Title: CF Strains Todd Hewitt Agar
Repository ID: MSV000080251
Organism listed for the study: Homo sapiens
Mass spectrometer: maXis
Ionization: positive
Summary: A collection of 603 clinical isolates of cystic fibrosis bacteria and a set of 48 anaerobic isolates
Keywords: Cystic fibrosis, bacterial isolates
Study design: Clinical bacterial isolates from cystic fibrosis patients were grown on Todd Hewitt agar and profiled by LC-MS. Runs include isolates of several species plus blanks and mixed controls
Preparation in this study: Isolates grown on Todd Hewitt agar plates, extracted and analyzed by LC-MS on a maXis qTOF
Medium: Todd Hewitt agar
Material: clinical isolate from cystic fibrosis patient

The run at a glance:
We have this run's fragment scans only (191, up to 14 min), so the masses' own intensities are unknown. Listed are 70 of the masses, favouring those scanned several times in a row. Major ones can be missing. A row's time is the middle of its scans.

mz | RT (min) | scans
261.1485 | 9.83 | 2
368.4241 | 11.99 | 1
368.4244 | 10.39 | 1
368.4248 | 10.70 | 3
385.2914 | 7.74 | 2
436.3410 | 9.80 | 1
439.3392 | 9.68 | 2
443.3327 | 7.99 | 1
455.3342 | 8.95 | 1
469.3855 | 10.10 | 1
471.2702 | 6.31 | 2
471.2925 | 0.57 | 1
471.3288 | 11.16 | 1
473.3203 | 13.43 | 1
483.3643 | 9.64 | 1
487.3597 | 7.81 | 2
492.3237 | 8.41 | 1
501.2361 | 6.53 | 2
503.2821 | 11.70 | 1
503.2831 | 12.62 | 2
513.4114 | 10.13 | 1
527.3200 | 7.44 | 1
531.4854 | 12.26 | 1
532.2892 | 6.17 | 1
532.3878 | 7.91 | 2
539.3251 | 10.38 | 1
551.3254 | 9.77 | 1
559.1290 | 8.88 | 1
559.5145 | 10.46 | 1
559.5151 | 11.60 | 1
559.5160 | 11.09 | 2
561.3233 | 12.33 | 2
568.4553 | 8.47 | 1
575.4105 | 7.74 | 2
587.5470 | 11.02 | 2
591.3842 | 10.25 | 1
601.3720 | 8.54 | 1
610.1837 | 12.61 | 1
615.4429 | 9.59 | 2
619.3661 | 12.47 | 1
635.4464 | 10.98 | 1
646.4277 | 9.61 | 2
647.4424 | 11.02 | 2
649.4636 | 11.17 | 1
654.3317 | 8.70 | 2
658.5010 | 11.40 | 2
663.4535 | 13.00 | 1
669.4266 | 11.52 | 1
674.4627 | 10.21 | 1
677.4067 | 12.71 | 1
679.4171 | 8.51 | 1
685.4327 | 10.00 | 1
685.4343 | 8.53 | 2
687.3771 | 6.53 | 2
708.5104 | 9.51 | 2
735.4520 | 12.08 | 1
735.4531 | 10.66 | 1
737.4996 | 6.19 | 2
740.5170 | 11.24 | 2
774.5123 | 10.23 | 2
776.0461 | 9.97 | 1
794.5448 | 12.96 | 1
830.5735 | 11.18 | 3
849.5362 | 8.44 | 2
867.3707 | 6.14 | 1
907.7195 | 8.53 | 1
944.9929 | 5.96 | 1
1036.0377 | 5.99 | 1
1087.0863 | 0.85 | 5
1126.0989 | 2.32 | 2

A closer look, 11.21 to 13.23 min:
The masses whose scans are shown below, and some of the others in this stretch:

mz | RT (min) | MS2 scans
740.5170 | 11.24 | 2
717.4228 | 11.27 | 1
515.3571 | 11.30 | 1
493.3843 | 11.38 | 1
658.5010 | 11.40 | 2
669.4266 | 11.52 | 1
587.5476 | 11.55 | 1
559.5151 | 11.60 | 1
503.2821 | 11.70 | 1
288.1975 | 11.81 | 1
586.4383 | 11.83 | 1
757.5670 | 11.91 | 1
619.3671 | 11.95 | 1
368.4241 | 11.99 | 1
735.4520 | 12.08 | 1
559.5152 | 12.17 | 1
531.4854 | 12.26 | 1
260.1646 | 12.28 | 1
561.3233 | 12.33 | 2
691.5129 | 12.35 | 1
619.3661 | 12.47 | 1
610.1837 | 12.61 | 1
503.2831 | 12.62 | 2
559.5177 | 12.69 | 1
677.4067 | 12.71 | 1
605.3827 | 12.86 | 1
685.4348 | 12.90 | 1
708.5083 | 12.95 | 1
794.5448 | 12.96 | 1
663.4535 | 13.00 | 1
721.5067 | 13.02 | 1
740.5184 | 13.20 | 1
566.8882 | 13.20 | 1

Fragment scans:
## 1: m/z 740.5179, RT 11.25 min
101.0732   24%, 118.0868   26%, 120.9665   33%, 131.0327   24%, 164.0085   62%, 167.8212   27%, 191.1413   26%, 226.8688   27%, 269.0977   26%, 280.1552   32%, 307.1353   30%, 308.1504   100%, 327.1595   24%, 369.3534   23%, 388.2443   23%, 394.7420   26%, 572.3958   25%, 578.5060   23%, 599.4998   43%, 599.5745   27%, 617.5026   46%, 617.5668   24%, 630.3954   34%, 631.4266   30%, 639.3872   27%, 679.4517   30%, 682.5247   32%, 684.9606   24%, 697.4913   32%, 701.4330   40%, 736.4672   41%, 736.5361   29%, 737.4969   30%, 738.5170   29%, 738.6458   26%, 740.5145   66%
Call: Assigned ions: 617.5026 C39H70O3P+, 308.1504 C16H22NO5+. phosphatidylethanolamine; PE 36:4; C41H74NO8P; [M+H]+.

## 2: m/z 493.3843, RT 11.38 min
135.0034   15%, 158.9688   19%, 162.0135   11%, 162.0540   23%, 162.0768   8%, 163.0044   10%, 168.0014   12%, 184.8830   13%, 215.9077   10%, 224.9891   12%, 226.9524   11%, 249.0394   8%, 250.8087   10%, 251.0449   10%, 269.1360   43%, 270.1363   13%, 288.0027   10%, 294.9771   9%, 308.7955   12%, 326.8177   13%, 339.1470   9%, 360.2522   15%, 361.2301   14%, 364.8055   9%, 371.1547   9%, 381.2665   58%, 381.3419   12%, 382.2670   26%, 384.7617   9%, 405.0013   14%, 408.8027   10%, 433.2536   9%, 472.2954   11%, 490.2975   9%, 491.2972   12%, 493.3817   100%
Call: Ion formula probably C28H54NaO5+. A better scan would help confirm this.

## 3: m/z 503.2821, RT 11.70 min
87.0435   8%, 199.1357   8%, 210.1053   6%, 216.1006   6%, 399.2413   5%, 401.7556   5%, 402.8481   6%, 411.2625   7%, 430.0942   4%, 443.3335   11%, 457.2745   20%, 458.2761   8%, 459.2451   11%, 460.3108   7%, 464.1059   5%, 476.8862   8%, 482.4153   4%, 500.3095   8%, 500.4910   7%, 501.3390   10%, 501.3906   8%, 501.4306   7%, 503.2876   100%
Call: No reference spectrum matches. No formula scored well. Losses from the precursor: CH2O2 to 457.2745. Small ions: 87.0435 C4H7O2+.

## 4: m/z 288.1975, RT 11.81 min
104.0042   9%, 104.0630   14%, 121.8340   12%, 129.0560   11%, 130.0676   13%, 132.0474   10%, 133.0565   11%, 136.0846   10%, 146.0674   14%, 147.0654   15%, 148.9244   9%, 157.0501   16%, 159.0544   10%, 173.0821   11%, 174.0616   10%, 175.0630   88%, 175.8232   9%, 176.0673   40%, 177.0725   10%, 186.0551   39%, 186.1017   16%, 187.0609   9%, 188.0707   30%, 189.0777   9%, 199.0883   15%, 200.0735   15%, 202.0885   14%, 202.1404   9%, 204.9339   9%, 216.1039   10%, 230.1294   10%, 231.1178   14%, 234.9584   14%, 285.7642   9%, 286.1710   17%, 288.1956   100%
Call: Ion formula probably C18H26NO2+. Much of the strong signal is not assigned to this ion.

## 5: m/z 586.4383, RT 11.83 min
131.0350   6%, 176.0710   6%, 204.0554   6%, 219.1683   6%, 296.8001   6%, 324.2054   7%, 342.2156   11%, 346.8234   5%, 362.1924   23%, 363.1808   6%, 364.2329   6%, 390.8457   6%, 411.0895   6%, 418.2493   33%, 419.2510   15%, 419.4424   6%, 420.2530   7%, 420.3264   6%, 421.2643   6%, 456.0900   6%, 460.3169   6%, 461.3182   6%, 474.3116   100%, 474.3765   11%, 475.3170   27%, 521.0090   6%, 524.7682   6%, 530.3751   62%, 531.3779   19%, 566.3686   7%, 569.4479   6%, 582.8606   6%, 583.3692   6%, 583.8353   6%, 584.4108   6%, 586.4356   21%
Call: C36H61NO3P+; most likely C36H60NO3P as [M+H]+. No structure assigned. A better scan would help confirm this.
Ranked candidates for C36H60NO3P [M+H]+: CCCCN(CCCC)P(=O)(Oc1ccc(C(C)(C)C)cc1C(C)(C)C)Oc1ccc(C(C)(C)C)cc1C(C)(C)C (in silico): 0.09; CC(C)(C)c1cc(C(C)(C)C)c(OP(N)(=O)Oc2c(C(C)(C)C)cc(C(C)(C)C)cc2C(C)(C)C)c(C(C)(C)C)c1 (in silico): 0.03; something else: 0.88

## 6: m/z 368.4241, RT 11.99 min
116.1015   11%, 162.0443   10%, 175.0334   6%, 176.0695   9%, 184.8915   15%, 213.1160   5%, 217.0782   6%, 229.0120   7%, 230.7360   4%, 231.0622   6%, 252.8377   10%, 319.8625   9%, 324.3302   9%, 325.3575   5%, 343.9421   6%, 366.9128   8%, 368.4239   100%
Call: Ion formula probably C25H54N+. A better scan would help confirm this.

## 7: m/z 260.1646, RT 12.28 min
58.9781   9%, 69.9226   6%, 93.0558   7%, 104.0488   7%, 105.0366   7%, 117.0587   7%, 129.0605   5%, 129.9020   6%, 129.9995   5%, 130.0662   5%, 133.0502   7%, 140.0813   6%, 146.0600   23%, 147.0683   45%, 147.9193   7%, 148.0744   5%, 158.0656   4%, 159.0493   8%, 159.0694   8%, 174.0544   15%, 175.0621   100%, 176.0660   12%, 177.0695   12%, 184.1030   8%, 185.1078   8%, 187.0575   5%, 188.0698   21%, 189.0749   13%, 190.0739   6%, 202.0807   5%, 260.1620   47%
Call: Tentatively 2-heptyl-3-hydroxy-4(1H)-Quinolone, CCCCCCCc1nc2ccccc2c(O)c1O or a related isomer (C16H21NO2, [M+H]+). A better scan would help confirm this.
Ranked candidates for C16H21NO2 [M+H]+: 2-heptyl-3-hydroxy-4(1H)-Quinolone, CCCCCCCc1nc2ccccc2c(O)c1O: 0.38; something else: 0.62

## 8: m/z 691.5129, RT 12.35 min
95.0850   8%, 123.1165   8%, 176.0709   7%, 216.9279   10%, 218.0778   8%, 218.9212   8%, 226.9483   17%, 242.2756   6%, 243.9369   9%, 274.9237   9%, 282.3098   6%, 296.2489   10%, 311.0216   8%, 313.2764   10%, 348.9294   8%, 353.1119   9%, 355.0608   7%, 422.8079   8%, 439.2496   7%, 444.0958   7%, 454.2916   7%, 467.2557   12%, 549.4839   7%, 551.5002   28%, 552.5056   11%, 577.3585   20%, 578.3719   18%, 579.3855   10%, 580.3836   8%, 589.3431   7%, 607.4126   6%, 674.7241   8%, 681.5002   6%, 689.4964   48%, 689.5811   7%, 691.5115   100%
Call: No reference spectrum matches. No formula scored well. Small ions: 123.1165 C9H15+, 95.0850 C7H11+.

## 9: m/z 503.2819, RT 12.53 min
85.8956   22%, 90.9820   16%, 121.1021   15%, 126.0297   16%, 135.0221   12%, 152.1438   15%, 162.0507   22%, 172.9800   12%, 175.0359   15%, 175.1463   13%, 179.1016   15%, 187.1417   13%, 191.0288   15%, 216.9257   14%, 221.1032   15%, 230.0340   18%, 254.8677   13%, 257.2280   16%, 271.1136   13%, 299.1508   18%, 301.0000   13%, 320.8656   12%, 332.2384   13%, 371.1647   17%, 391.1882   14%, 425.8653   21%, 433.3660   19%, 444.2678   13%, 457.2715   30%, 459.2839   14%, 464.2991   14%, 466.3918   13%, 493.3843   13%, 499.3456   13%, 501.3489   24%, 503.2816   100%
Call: Ion formula probably C21H39N6O8+. This spectrum alone may not be enough to confirm it.

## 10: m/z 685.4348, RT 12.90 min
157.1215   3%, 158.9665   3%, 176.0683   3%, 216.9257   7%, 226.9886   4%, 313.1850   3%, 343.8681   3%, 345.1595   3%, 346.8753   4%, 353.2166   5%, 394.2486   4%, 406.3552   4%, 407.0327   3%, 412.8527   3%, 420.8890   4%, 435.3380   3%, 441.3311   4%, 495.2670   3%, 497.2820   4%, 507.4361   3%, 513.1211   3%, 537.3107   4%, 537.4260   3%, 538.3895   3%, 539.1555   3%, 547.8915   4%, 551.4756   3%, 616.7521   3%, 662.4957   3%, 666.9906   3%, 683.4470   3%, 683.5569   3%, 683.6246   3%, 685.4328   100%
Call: Composition C42H63NaO4P+; not identified further. This ion alone may not settle the call.

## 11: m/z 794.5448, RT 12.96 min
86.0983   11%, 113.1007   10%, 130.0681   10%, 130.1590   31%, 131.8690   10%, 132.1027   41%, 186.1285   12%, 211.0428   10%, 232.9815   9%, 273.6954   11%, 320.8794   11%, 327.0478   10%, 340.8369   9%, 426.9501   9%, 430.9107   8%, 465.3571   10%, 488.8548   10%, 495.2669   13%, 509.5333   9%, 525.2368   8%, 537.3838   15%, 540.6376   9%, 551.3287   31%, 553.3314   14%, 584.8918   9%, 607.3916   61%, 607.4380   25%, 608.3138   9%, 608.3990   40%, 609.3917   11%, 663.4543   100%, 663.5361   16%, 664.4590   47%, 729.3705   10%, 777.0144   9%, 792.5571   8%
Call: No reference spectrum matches. No formula scored well. Small ions: 132.1027 C6H14NO2+, 130.1590 C8H20N+.

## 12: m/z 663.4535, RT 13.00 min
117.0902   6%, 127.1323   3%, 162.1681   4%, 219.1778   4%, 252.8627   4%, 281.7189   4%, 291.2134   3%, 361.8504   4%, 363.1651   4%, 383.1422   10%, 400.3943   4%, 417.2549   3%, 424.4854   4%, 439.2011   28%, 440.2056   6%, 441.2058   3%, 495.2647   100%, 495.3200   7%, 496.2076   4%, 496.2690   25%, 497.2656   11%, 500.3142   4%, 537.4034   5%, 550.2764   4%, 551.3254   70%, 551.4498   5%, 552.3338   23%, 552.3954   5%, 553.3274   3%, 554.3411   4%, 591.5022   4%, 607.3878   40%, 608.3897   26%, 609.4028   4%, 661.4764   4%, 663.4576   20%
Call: Fragments: 607.3878 C38H56O4P+, 551.3254 C34H48O4P+, 495.2647 C30H40O4P+. [M+H]+ of C42H63O4P. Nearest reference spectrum Tris(2,4-di-tert-butylphenyl)phosphate, CC(C)(C)c1ccc(OP(=O)(Oc2ccc(C(C)(C)C)cc2C(C)(C)C)Oc2ccc(C(C)(C)C)cc2C(C)(C)C)c(C(C)(C)C)c1; the fit is partial, so an isomer is as likely. (Organic phosphoric acids and derivatives)

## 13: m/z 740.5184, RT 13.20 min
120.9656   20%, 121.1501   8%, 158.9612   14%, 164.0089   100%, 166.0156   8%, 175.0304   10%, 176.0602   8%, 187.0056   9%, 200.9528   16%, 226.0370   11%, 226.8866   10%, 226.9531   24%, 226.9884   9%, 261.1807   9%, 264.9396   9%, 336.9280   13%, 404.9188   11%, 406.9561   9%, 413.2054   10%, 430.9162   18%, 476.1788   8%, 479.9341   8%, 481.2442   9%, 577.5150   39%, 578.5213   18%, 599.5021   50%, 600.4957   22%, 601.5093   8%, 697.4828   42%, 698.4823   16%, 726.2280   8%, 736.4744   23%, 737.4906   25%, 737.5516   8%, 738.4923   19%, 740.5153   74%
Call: Assigned ions: 413.2054 C19H35NaO6P+, 261.1807 C15H26NaO2+. C39H76NNaO8P+; most likely C39H76NO8P as [M+Na]+. No structure assigned. Class: Glycerophospholipids.

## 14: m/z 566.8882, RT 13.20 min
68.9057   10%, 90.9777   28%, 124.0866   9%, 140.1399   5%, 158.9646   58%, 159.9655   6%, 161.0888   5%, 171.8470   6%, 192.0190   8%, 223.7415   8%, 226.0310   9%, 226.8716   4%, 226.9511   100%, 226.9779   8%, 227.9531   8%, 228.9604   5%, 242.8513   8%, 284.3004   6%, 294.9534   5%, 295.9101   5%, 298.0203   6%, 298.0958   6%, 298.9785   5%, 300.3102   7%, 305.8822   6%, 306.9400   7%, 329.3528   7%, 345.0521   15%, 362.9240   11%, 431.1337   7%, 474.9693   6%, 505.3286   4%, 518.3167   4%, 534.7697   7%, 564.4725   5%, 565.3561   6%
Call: Likely salt cluster ion. A better scan would help confirm this.

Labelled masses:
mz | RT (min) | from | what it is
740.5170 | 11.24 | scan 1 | PE 36:4, C41H74NO8P [M+H]+
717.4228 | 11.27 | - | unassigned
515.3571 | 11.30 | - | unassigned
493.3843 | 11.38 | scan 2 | tentatively C28H54NaO5+
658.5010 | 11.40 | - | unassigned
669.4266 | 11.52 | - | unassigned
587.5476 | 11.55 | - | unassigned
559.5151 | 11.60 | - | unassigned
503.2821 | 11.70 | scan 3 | unassigned
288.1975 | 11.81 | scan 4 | tentatively C18H26NO2+ (the spectrum may be mixed)
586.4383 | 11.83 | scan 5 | probably C36H60NO3P [M+H]+
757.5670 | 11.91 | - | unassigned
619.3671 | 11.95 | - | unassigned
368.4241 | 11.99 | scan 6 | tentatively C25H54N+
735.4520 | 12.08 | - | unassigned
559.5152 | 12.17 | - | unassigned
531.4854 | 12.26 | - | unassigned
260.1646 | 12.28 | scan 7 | tentatively 2-heptyl-3-hydroxy-4(1H)-Quinolone or an isomer, C16H21NO2 [M+H]+
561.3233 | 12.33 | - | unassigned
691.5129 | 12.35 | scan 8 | unassigned
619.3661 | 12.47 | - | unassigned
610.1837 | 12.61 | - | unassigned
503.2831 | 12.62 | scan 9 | tentatively C21H39N6O8+
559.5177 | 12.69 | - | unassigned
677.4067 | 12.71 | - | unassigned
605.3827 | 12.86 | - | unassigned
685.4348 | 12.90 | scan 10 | probably C42H63NaO4P+
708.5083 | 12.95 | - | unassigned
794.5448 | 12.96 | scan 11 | unassigned
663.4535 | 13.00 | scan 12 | tentatively Tris(2,4-di-tert-butylphenyl)phosphate or an isomer, C42H63O4P [M+H]+, usually a lab contaminant
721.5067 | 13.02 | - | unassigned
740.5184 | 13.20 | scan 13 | probably C39H76NO8P [M+Na]+
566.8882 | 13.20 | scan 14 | probably a salt cluster ion